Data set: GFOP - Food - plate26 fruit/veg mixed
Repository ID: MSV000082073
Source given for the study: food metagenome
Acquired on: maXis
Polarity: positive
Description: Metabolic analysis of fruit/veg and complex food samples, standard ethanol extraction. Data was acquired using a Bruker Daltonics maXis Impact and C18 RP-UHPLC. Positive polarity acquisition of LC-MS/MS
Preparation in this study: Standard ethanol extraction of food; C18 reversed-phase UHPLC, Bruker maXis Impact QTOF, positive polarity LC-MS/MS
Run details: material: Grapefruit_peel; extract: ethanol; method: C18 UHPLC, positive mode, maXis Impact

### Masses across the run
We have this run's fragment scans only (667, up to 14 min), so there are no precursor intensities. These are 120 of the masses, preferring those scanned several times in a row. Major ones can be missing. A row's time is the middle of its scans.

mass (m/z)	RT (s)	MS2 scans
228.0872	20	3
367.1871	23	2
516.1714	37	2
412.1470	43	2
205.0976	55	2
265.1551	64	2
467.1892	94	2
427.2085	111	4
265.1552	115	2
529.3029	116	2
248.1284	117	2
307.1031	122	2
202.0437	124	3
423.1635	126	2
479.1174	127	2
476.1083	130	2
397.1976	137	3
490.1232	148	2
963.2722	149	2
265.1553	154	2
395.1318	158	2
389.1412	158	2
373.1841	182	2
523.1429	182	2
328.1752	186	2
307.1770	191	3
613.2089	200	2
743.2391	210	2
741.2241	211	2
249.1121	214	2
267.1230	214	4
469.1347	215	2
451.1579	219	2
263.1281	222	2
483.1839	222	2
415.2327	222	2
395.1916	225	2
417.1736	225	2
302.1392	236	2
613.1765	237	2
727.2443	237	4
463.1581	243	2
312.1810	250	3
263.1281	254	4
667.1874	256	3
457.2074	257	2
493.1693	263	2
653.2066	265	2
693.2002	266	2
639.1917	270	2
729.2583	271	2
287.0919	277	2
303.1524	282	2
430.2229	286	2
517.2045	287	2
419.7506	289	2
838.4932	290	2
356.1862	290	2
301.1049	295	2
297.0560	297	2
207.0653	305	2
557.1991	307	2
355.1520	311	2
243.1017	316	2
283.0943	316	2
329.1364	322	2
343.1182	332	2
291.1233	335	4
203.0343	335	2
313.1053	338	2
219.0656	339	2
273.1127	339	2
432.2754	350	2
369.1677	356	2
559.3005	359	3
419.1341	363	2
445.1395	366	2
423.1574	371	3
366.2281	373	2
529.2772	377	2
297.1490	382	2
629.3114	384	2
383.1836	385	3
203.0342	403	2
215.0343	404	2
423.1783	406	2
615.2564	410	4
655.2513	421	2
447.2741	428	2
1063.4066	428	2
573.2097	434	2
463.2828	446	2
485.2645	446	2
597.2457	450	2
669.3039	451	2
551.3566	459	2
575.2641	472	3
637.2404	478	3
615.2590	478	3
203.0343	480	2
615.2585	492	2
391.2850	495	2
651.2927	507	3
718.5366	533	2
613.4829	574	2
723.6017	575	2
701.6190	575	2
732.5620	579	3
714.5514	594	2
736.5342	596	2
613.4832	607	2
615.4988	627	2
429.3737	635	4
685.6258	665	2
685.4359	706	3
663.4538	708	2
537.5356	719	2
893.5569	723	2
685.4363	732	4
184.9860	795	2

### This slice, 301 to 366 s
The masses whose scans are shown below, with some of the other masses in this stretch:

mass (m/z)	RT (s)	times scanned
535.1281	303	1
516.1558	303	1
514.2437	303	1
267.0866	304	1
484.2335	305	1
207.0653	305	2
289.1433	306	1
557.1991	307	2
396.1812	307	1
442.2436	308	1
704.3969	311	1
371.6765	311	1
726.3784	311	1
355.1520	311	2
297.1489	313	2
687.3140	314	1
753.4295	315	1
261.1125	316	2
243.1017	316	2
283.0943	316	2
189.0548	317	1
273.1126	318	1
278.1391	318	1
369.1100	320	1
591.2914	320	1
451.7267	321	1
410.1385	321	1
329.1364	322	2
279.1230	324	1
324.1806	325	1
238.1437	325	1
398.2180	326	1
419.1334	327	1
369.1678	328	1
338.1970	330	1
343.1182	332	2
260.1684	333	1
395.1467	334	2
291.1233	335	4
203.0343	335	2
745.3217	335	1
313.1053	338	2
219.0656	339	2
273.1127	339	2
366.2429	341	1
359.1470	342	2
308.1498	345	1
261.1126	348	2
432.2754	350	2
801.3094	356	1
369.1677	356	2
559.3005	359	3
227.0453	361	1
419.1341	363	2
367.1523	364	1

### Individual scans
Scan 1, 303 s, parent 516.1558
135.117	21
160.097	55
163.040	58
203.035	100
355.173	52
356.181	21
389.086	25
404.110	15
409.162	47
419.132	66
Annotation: Small ions: 160.097 C7H14NO3+, 135.117 C10H15+.

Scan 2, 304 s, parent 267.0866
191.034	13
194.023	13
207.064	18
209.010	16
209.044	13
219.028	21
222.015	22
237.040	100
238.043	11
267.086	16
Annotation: [M+H]+ of C13H14O6; best candidate, uncertain: 5,6,7,8-Tetramethoxycoumarin, COc1c(OC)c(OC)c2oc(=O)ccc2c1OC.
Fragment ions:
- 191.034: C10H7O4+ (loss of C3H8O2)
- 209.044: C10H9O5+ (loss of C3H6O)
- 237.040: C11H9O6+ (loss of C2H6)
- 267.086: C13H15O6+ precursor
Possible structures for C13H14O6 [M+H]+ (probability):
- 5,6,7,8-Tetramethoxycoumarin, COc1c(OC)c(OC)c2oc(=O)ccc2c1OC 0.55
- 8-hydroxy-5,6,7-trimethoxy-3-methylisochromen-1-one, COc1c(OC)c(O)c2c(=O)oc(C)cc2c1OC 0.05
- not listed 0.40

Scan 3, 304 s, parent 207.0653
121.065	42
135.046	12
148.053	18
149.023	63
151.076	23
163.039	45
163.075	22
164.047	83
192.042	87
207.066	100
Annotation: Neutral formula C11H10O4 ([M+H]+); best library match Citropten, SMILES COc1cc(OC)c2ccc(=O)oc2c1.
Fragment ions:
- 121.065: C8H9O+ (loss of C3H2O3)
- 148.053: C9H8O2+•
- 149.023: C8H5O3+ (loss of C3H6O)
- 151.076: C9H11O2+ (loss of C2O2)
- 163.039: C9H7O3+ (loss of C2H4O)
- 163.075: C10H11O2+ (loss of CO2)
- 164.047: C9H8O3+•
- 192.042: C10H8O4+•
- 207.066: C11H11O4+ precursor

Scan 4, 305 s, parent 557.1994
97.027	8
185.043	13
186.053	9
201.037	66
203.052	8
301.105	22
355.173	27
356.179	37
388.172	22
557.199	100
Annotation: Ion formula probably C27H34NaO11+.
Fragment ions:
- 97.027: C3H6NaO2+
- 185.043: C6H10NaO5+
- 186.053: C8H10O5+•
- 201.037: C6H10NaO6+
- 203.052: C6H12NaO6+
- 301.105: C15H18NaO5+
- 355.173: C16H28NaO7+
- 356.179: C25H24O2+•
- 557.199: C27H34NaO11+ precursor
Possible structures for C27H34O11 [M+Na]+ (probability):
- CC(=CCOc1c2ccoc2cc2oc(=O)ccc12)CCC(OC1OC(CO)C(O)C(O)C1O)C(C)(C)O 0.10
- not listed 0.90

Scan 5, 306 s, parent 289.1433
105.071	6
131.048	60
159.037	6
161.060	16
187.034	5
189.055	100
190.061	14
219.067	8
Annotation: Ion formula probably C17H21O4+.
Fragment ions:
- 105.071: C8H9+ (loss of C9H12O4)
- 131.048: C9H7O+ (loss of C8H14O3)
- 161.060: C10H9O2+ (loss of C7H12O2)
- 189.055: C11H9O3+ (loss of C6H12O)

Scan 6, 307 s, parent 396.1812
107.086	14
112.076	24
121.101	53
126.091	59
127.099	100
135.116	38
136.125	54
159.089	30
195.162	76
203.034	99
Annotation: Small ions: 121.101 C9H13+, 112.076 C6H10NO+, 107.086 C8H11+.

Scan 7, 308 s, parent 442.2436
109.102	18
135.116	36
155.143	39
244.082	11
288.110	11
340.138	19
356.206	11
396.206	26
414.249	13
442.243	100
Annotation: Precursor loses CO to 414.249. Small ions: 155.143 C10H19O+.

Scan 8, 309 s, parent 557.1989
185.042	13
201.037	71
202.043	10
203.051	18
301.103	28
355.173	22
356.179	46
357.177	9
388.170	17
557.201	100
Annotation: Ion formula probably C27H34NaO11+.

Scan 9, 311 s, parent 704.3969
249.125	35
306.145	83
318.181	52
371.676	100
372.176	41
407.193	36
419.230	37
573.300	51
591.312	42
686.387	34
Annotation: Ion C34H54N7O9+, likely [M+H]+ of C34H53N7O9; structure open.
Fragment ions:
- 249.125: C13H17N2O3+
- 306.145: C15H20N3O4+
- 318.181: C17H24N3O3+
- 407.193: C19H27N4O6+
- 419.230: C21H31N4O5+
- 686.387: C34H52N7O8+ (loss of H2O)

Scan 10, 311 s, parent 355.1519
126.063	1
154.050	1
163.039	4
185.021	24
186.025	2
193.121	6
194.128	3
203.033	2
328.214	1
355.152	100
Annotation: [M+Na]+ of C19H24O5; best candidate, uncertain: Marmin, CC(=CCOc1ccc2ccc(=O)oc2c1)CCC(O)C(C)(C)O. Likely class: Coumarins and derivatives.
Fragment ions:
- 163.039: C9H7O3+ (loss of C10H17NaO2)
- 185.021: C9H6NaO3+ (loss of C10H18O2)
- 193.121: C10H18NaO2+ (loss of C9H6O3)
- 203.033: C9H8NaO4+ (loss of C10H16O)
- 355.152: C19H24NaO5+ precursor
Possible structures for C19H24O5 [M+Na]+ (probability):
- Marmin, CC(=CCOc1ccc2ccc(=O)oc2c1)CCC(O)C(C)(C)O 0.65
- not listed 0.35

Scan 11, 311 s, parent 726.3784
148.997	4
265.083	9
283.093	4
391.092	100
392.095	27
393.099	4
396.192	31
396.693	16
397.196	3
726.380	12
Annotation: Elutes with scan 9, and the two masses fit one molecule, C34H53N7O9, as [M+H]+ there and [M+Na]+ here. That would make the ion C34H53N7NaO9+.
Fragment ions:
- 265.083: C12H13N2O5+
- 726.380: C34H53N7NaO9+ precursor

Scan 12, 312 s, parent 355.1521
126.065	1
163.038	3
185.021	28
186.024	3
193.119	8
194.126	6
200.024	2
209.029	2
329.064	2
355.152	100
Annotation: [M+Na]+ of C19H24O5; best candidate, uncertain: Marmin, CC(=CCOc1ccc2ccc(=O)oc2c1)CCC(O)C(C)(C)O.
Fragment ions:
- 163.038: C9H7O3+ (loss of C10H17NaO2)
- 185.021: C9H6NaO3+ (loss of C10H18O2)
- 193.119: C10H18NaO2+ (loss of C9H6O3)
- 355.152: C19H24NaO5+ precursor
Possible structures for C19H24O5 [M+Na]+ (probability):
- Marmin, CC(=CCOc1ccc2ccc(=O)oc2c1)CCC(O)C(C)(C)O 0.66
- not listed 0.34

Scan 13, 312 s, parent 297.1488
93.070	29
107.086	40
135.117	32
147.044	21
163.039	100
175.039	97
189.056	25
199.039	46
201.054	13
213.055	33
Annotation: The ion is C19H21O3+.
Fragment ions:
- 93.070: C7H9+
- 107.086: C8H11+ (loss of C11H10O3)
- 135.117: C10H15+ (loss of C9H6O3)
- 147.044: C9H7O2+ (loss of C10H14O)
- 163.039: C9H7O3+ (loss of C10H14)
- 175.039: C10H7O3+ (loss of C9H14)
- 189.056: C11H9O3+ (loss of C8H12)
- 199.039: C12H7O3+ (loss of C7H14)
- 201.054: C12H9O3+ (loss of C7H12)
- 213.055: C13H9O3+ (loss of C6H12)

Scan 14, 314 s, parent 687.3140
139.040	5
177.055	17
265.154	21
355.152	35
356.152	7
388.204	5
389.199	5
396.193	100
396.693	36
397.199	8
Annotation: Appears at about the same time as scan 10, and the two masses fit one molecule, C19H24O5, as [M+Na]+ there and [2M+Na]+ here. [2M+Na]+ of C19H24O5; best candidate, uncertain: Marmin, CC(=CCOc1ccc2ccc(=O)oc2c1)CCC(O)C(C)(C)O. Another ion of the same compound would help confirm this.
Fragment ions:
- 139.040: C7H7O3+
- 177.055: C10H9O3+
- 355.152: C19H24NaO5+

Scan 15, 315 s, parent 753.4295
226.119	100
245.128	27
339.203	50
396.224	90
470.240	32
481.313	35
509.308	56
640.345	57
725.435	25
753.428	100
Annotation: Ion C38H57N8O8+, likely [M+H]+ of C38H56N8O8; structure open. Likely class: Carboxylic acids and derivatives.
Fragment ions:
- 226.119: C10H16N3O3+
- 245.128: C12H15N5O+•
- 396.224: C18H30N5O5+
- 470.240: C24H32N5O5+
- 481.313: C23H41N6O5+
- 640.345: C32H46N7O7+ (loss of C6H11NO)
- 725.435: C37H57N8O7+ (loss of CO)
- 753.428: C38H57N8O8+ precursor

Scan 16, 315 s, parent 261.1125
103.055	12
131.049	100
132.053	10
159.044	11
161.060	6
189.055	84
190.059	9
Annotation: Ion C15H17O4+, likely [M+H]+ of C15H16O4; structure open. Likely class: Coumarins and derivatives.
Fragment ions:
- 103.055: C8H7+ (loss of C7H10O4)
- 131.049: C9H7O+ (loss of C6H10O3)
- 159.044: C10H7O2+ (loss of C5H10O2)
- 161.060: C10H9O2+ (loss of C5H8O2)
- 189.055: C11H9O3+ (loss of C4H8O)
Possible structures (probability):
- Meranzin, COc1ccc2ccc(=O)oc2c1CC(O)C(C)(C)O as [M+H-H2O]+ 0.13
- Isomeranzin, COc1ccc2ccc(=O)oc2c1CC(=O)C(C)C as [M+H]+ 0.09
- Meranzin, COc1ccc2ccc(=O)oc2c1CC1OC1(C)C as [M+H]+ 0.08
- not listed 0.70

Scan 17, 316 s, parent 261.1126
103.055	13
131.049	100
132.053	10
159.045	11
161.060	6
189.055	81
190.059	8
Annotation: Ion C15H17O4+, likely [M+H]+ of C15H16O4; structure open.
Fragment ions:
- 103.055: C8H7+ (loss of C7H10O4)
- 131.049: C9H7O+ (loss of C6H10O3)
- 159.045: C10H7O2+ (loss of C5H10O2)
- 161.060: C10H9O2+ (loss of C5H8O2)
- 189.055: C11H9O3+ (loss of C4H8O)
Possible structures (probability):
- Meranzin, COc1ccc2ccc(=O)oc2c1CC(O)C(C)(C)O as [M+H-H2O]+ 0.13
- Isomeranzin, COc1ccc2ccc(=O)oc2c1CC(=O)C(C)C as [M+H]+ 0.09
- Meranzin, COc1ccc2ccc(=O)oc2c1CC1OC1(C)C as [M+H]+ 0.08
- not listed 0.70

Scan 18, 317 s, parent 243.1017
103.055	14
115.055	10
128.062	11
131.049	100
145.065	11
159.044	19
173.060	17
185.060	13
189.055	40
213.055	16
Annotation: The ion is C15H15O3+.
Fragment ions:
- 103.055: C8H7+ (loss of C7H8O3)
- 115.055: C9H7+ (loss of C6H8O3)
- 128.062: C10H8+•
- 131.049: C9H7O+ (loss of C6H8O2)
- 145.065: C10H9O+ (loss of C5H6O2)
- 159.044: C10H7O2+ (loss of C5H8O)
- 173.060: C11H9O2+ (loss of C4H6O)
- 185.060: C12H9O2+ (loss of C3H6O)
- 189.055: C11H9O3+ (loss of C4H6)
- 213.055: C13H9O3+ (loss of C2H6)

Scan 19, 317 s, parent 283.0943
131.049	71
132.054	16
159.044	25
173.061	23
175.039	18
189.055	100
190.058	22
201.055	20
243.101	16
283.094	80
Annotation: Ion C15H16NaO4+, likely [M+Na]+ of C15H16O4; structure open.
Fragment ions:
- 131.049: C9H7O+ (loss of C6H9NaO3)
- 159.044: C10H7O2+ (loss of C5H9NaO2)
- 175.039: C10H7O3+ (loss of C5H9NaO)
- 189.055: C11H9O3+ (loss of C4H7NaO)
- 201.055: C12H9O3+ (loss of C3H7NaO)
- 283.094: C15H16NaO4+ precursor
Possible structures for C15H16O4 [M+Na]+ (probability):
- Meranzin, COc1ccc2ccc(=O)oc2c1CC1OC1(C)C 0.27
- Auraptenol, C=C(C)C(O)Cc1c(OC)ccc2ccc(=O)oc12 0.18
- Micromarin F, COc1ccc2ccc(=O)oc2c1CC=C(C)CO 0.07
- 8-(1-hydroxy-3-methylbut-2-en-2-yl)-7-methoxychromen-2-one, COc1ccc2ccc(=O)oc2c1C(CO)=C(C)C 0.04
- not listed 0.44

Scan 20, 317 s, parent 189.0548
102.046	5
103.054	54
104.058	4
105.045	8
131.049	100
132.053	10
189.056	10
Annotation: The ion is C11H9O3+.
Fragment ions:
- 103.054: C8H7+ (loss of C3H2O3)
- 131.049: C9H7O+ (loss of C2H2O2)
- 189.056: C11H9O3+ precursor
Possible structures for C11H10O4 [M+H-H2O]+ (probability):
- 8-(hydroxymethyl)-7-methoxy-2H-chromen-2-one, COc1ccc2ccc(=O)oc2c1CO 0.11
- not listed 0.89

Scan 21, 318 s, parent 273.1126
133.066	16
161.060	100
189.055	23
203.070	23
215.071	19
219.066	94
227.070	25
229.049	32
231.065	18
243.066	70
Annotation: The ion is C16H17O4+. Likely class: Coumarins and derivatives.
Fragment ions:
- 133.066: C9H9O+ (loss of C7H8O3)
- 161.060: C10H9O2+ (loss of C6H8O2)
- 189.055: C11H9O3+ (loss of C5H8O)
- 203.070: C12H11O3+ (loss of C4H6O)
- 215.071: C13H11O3+ (loss of C3H6O)
- 219.066: C12H11O4+ (loss of C4H6)
- 227.070: C14H11O3+ (loss of C2H6O)
- 229.049: C13H9O4+ (loss of C3H8)
- 231.065: C13H11O4+ (loss of C3H6)
- 243.066: C14H11O4+ (loss of C2H6)

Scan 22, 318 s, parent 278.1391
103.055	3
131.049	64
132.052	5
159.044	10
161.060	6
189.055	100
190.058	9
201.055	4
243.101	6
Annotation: Appears at about the same time as scan 19, and together they fit one molecule, C15H16O4, as [M+Na]+ there and [M+NH4]+ here. So this ion is probably C15H20NO4+.
Fragment ions:
- 131.049: C9H7O+ (loss of C6H13NO3)
- 159.044: C10H7O2+ (loss of C5H13NO2)
- 161.060: C10H9O2+ (loss of C5H11NO2)
- 189.055: C11H9O3+ (loss of C4H11NO)
- 201.055: C12H9O3+
- 243.101: C15H15O3+ (loss of H2O + NH3)
Possible structures for C15H16O4 [M+NH4]+ (probability):
- Isomeranzin, COc1ccc2ccc(=O)oc2c1CC(=O)C(C)C 0.29
- Meranzin, COc1ccc2ccc(=O)oc2c1CC1OC1(C)C 0.07
- not listed 0.64

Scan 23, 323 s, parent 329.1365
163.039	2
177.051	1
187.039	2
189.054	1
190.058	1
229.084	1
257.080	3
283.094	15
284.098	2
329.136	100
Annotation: Ion C17H22NaO5+, likely [M+Na]+ of C17H22O5; structure open.
Fragment ions:
- 163.039: C9H7O3+ (loss of C8H15NaO2)
- 187.039: C11H7O3+
- 189.054: C11H9O3+ (loss of C6H13NaO2)
- 229.084: C12H14NaO3+ (loss of C5H8O2)
- 283.094: C15H16NaO4+ (loss of C2H6O)
- 329.136: C17H22NaO5+ precursor
Possible structures for C17H22O5 [M+Na]+ (probability):
- CCOC(C)(C)C(O)Cc1c(OC)ccc2ccc(=O)oc12 0.36
- 8-(2-ethoxy-3-hydroxy-3-methylbutyl)-7-methoxychromen-2-one, CCOC(Cc1c(OC)ccc2ccc(=O)oc12)C(C)(C)O 0.05
- not listed 0.59

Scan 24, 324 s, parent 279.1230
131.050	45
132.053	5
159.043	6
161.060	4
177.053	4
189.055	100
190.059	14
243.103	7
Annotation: Putatively Meranzin (C15H18O5, [M+H]+): c1cc2ccc(OC)c(CC(O)C(C)(C)O)c2oc1=O.
Fragment ions:
- 131.050: C9H7O+ (loss of C6H12O4)
- 161.060: C10H9O2+ (loss of C5H10O3)
- 189.055: C11H9O3+ (piece *Cc1c(OC)ccc2ccc(=O)oc12)
- 243.103: C15H15O3+ (loss of 2 H2O)

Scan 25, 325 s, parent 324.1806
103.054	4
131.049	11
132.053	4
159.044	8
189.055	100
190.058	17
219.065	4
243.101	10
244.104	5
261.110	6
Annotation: Appears at about the same time as scan 23, and the two masses fit one molecule, C17H22O5, as [M+Na]+ there and [M+NH4]+ here. The ion is then C17H26NO5+.

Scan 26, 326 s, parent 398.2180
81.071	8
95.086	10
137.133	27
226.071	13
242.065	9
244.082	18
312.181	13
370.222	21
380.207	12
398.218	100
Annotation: The ion is C20H32NO7+.
Fragment ions:
- 81.071: C6H9+
- 95.086: C7H11+
- 137.133: C10H17+
- 226.071: C10H12NO5+ (loss of C10H20O2)
- 244.082: C10H14NO6+ (loss of C10H18O)
- 312.181: C16H26NO5+ (loss of C4H6O2)
- 370.222: C19H32NO6+ (loss of CO)
- 380.207: C20H30NO6+ (loss of H2O)
- 398.218: C20H32NO7+ precursor

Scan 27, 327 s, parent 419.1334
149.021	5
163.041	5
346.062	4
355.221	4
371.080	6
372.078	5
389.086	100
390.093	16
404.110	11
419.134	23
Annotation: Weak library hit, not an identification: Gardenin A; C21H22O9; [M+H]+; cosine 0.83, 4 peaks.

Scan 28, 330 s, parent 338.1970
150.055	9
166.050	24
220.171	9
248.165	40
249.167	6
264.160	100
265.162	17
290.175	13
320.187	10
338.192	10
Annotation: Ion C18H28NO5+, likely [M+H]+ of C18H27NO5; structure open.
Fragment ions:
- 150.055: C8H8NO2+ (loss of C10H20O3)
- 166.050: C8H8NO3+ (loss of C10H20O2)
- 248.165: C15H22NO2+ (loss of C3H6O3)
- 264.160: C15H22NO3+ (loss of C3H6O2)
- 290.175: C17H24NO3+ (loss of CH4O2)
- 320.187: C18H26NO4+ (loss of H2O)
Possible structures for C18H27NO5 [M+H]+ (probability):
- Tuberospironine, CC1CC(C2CCC3N2CCCCC32OC(=O)C(C)C2O)OC1=O 0.20
- not listed 0.80

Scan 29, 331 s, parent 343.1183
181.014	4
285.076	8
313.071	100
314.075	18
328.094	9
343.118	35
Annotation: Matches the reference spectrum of 6-Demethoxytangeretin. Formula C19H18O6, ion [M+H]+, structure COc1ccc(-c2cc(=O)c3c(OC)cc(OC)c(OC)c3o2)cc1.
Fragment ions:
- 181.014: C8H5O5+ (loss of C11H14O)
- 285.076: C16H13O5+ (loss of C3H6O)
- 313.071: C17H13O6+ (loss of C2H6)
- 343.118: C19H19O6+ precursor

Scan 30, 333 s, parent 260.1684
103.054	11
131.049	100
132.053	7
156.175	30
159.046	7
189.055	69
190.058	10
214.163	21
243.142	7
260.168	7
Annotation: Precursor loses CH2O2 to 214.163. Small ions: 156.175 C10H22N+.

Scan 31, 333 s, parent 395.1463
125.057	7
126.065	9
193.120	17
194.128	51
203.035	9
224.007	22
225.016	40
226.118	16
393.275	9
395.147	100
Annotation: The ion is C21H24NaO6+.

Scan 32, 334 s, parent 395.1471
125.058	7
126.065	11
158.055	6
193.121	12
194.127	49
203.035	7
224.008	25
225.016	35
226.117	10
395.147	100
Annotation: The ion is C21H24NaO6+. Likely class: Coumarins and derivatives.
Fragment ions:
- 125.058: C5H10NaO2+
- 203.035: C11H7O4+ (loss of C10H17NaO2)
- 225.016: C11H6NaO4+ (loss of C10H18O2)
- 395.147: C21H24NaO6+ precursor

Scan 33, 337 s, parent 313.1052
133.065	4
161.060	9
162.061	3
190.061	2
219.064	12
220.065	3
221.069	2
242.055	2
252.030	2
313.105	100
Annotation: The ion is C16H18NaO5+.

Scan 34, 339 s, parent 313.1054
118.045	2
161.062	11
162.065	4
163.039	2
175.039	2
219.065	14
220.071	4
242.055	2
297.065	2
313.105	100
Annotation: [M+Na]+ of C16H18O5; best candidate, uncertain: 3-(5,7-dimethoxy-2-oxochromen-8-yl)-2,2-dimethylpropanal, COc1cc(OC)c2ccc(=O)oc2c1CC(C)(C)C=O. Likely class: Coumarins and derivatives.
Fragment ions:
- 163.039: C9H7O3+ (loss of C7H11NaO2)
- 175.039: C10H7O3+ (loss of C6H11NaO2)
- 219.065: C12H11O4+ (loss of C4H7NaO)
- 242.055: C12H11NaO4+•
- 313.105: C16H18NaO5+ precursor
Possible structures for C16H18O5 [M+Na]+ (probability):
- 3-(5,7-dimethoxy-2-oxochromen-8-yl)-2,2-dimethylpropanal, COc1cc(OC)c2ccc(=O)oc2c1CC(C)(C)C=O 0.51
- C=C(C)C(O)Cc1c(OC)cc(OC)c2ccc(=O)oc12 0.05
- Toddanol, C=C(C)C(O)Cc1c(OC)cc2oc(=O)ccc2c1OC 0.04
- not listed 0.40

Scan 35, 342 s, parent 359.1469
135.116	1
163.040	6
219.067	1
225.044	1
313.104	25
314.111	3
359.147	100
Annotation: Ion C18H24NaO6+, likely [M+Na]+ of C18H24O6; structure open.

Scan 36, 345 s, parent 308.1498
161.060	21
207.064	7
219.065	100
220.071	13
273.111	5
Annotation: Ranked ion formulas (unconfirmed): C16H22NO5+, score 0.63. Assuming C16H22NO5+: fragment formulas: 219.065 C12H11O4+, 161.060 C10H9O2+.

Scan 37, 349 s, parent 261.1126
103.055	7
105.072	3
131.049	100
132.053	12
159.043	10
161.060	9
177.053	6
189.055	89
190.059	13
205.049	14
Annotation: Ion C15H17O4+, likely [M+H]+ of C15H16O4; structure open. Likely class: Coumarins and derivatives.
Fragment ions:
- 103.055: C8H7+ (loss of C7H10O4)
- 131.049: C9H7O+ (loss of C6H10O3)
- 161.060: C10H9O2+ (loss of C5H8O2)
- 189.055: C11H9O3+ (loss of C4H8O)
Possible structures (probability):
- Meranzin, COc1ccc2ccc(=O)oc2c1CC(O)C(C)(C)O as [M+H-H2O]+ 0.13
- Isomeranzin, COc1ccc2ccc(=O)oc2c1CC(=O)C(C)C as [M+H]+ 0.09
- Meranzin, COc1ccc2ccc(=O)oc2c1CC1OC1(C)C as [M+H]+ 0.08
- not listed 0.70

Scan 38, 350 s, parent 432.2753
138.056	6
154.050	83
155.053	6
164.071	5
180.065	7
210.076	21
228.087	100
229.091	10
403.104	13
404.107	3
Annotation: Small ions: 154.050 C7H8NO3+, 138.056 C7H8NO2+.

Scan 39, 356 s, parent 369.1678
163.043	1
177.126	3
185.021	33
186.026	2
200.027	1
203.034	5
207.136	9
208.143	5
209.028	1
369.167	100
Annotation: [M+Na]+ of C20H26O5; best candidate, uncertain: COC(C)(C)C(O)CCC(C)=CCOc1ccc2ccc(=O)oc2c1.
Fragment ions:
- 185.021: C9H6NaO3+ (loss of C11H20O2)
- 203.034: C11H7O4+ (loss of C9H19NaO)
- 207.136: C11H20NaO2+ (loss of C9H6O3)
- 369.167: C20H26NaO5+ precursor
Possible structures for C20H26O5 [M+Na]+ (probability):
- COC(C)(C)C(O)CCC(C)=CCOc1ccc2ccc(=O)oc2c1 0.54
- not listed 0.46

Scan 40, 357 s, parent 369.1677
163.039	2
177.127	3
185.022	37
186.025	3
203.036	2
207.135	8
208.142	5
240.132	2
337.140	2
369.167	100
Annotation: [M+Na]+ of C20H26O5; best candidate, uncertain: COC(C)(C)C(O)CCC(C)=CCOc1ccc2ccc(=O)oc2c1.
Fragment ions:
- 163.039: C9H7O3+
- 185.022: C9H6NaO3+ (loss of C11H20O2)
- 207.135: C11H20NaO2+ (loss of C9H6O3)
- 337.140: C19H22NaO4+ (loss of CH4O)
- 369.167: C20H26NaO5+ precursor
Possible structures for C20H26O5 [M+Na]+ (probability):
- COC(C)(C)C(O)CCC(C)=CCOc1ccc2ccc(=O)oc2c1 0.54
- not listed 0.46

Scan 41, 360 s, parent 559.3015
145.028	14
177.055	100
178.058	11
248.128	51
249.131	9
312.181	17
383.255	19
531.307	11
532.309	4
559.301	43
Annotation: Precursor loses CO to 531.307. Ranked ion formulas (unconfirmed): C30H43N2O8+, score 0.23.

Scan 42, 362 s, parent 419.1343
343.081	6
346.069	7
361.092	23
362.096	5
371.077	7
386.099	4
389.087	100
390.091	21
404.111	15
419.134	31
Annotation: [M+H]+ of C21H22O9; a weak lead is 7-Hydroxy-3,3',4',5,6,8-hexamethoxyflavone, COc1ccc(-c2oc3c(OC)c(O)c(OC)c(OC)c3c(=O)c2OC)cc1OC or something close to it.
Fragment ions:
- 343.081: C18H15O7+ (loss of C3H8O2)
- 361.092: C18H17O8+ (loss of C3H6O)
- 371.077: C19H15O8+
- 389.087: C19H17O9+ (loss of C2H6)
- 404.111: C20H20O9+•
- 419.134: C21H23O9+ precursor

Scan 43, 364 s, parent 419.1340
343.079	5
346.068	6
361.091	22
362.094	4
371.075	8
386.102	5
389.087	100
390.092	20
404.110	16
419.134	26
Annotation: [M+H]+ of C21H22O9; a weak lead is 7-Hydroxy-3,3',4',5,6,8-hexamethoxyflavone, COc1ccc(-c2oc3c(OC)c(O)c(OC)c(OC)c3c(=O)c2OC)cc1OC or something close to it. Likely class: Flavonoids.
Fragment ions:
- 361.091: C18H17O8+ (loss of C3H6O)
- 389.087: C19H17O9+ (loss of C2H6)
- 404.110: C20H20O9+•
- 419.134: C21H23O9+ precursor

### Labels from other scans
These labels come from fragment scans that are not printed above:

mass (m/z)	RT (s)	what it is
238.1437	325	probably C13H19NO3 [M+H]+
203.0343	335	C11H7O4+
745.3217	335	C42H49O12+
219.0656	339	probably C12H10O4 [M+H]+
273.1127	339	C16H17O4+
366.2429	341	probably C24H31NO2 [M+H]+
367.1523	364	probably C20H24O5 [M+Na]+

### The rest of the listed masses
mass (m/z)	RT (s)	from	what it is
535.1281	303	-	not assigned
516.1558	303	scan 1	not assigned
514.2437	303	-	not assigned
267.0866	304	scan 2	tentatively 5,6,7,8-Tetramethoxycoumarin, C13H14O6 [M+H]+
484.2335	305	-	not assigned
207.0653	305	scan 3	putatively Citropten, C11H10O4 [M+H]+
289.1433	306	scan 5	tentatively C17H21O4+
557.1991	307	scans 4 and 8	tentatively C27H34NaO11+
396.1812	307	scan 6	not assigned
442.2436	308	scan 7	not assigned
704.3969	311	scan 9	probably C34H53N7O9 [M+H]+
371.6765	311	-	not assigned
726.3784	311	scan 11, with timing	probably [M+Na]+ of the molecule that gives 704.3969 (C34H53N7O9)
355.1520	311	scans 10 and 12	tentatively Marmin, C19H24O5 [M+Na]+
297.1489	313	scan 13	C19H21O3+
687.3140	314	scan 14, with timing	probably [2M+Na]+ of the molecule that gives 355.1520 (tentatively Marmin)
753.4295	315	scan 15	probably C38H56N8O8 [M+H]+
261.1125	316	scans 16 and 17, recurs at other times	probably C15H16O4 [M+H]+ (perhaps background, or a peak's tail)
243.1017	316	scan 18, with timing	probably [M+H-H2O]+ of the molecule that gives 278.1391 (C15H16O4)
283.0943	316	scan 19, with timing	probably [M+Na]+ of the molecule that gives 278.1391 (C15H16O4)
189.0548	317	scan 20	C11H9O3+
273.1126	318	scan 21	C16H17O4+
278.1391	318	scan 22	probably C15H16O4 [M+NH4]+
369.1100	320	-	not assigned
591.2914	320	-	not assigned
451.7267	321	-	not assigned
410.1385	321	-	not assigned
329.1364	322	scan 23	probably C17H22O5 [M+Na]+
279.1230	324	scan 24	putatively Meranzin, C15H18O5 [M+H]+
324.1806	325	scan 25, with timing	probably [M+NH4]+ of the molecule that gives 329.1364 (C17H22O5)
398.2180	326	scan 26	C20H32NO7+
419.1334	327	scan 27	not assigned
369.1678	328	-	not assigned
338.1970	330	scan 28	probably C18H27NO5 [M+H]+
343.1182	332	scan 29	putatively 6-Demethoxytangeretin, C19H18O6 [M+H]+
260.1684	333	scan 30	not assigned
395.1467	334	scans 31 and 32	probably C21H24NaO6+
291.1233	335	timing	probably [M+H]+ of the molecule that gives 313.1053 (C16H18O5)
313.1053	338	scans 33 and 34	tentatively 3-(5,7-dimethoxy-2-oxochromen-8-yl)-2,2-dimethylpropanal, C16H18O5 [M+Na]+
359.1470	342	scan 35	probably C18H24O6 [M+Na]+
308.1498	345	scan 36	not assigned
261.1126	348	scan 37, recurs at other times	probably C15H16O4 [M+H]+ (perhaps background, or a peak's tail)
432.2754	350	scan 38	not assigned
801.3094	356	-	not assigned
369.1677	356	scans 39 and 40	tentatively COC(C)(C)C(O)CCC(C)=CCOc1ccc2ccc(=O)oc2c1, C20H26O5 [M+Na]+
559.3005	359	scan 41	not assigned
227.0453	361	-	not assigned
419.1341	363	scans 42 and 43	tentatively 7-Hydroxy-3,3',4',5,6,8-hexamethoxyflavone or an isomer, C21H22O9 [M+H]+

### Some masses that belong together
- At 311 s, 2 masses probably come from one molecule, C34H53N7O9: 704.3969 [M+H]+ and 726.3784 [M+Na]+.
- At 311 s, 2 masses probably come from one molecule, tentatively Marmin (C19H24O5): 355.1520 [M+Na]+ and 687.3140 [2M+Na]+.
- At 318 s, 3 masses probably come from one molecule, C15H16O4: 278.1391 [M+NH4]+, 283.0943 [M+Na]+ and 243.1017 [M+H-H2O]+.
- At 322 s, 2 masses probably come from one molecule, C17H22O5: 329.1364 [M+Na]+ and 324.1806 [M+NH4]+.
- At 338 s, 2 masses probably come from one molecule, tentatively 3-(5,7-dimethoxy-2-oxochromen-8-yl)-2,2-dimethylpropanal (C16H18O5): 313.1053 [M+Na]+ and 291.1233 [M+H]+.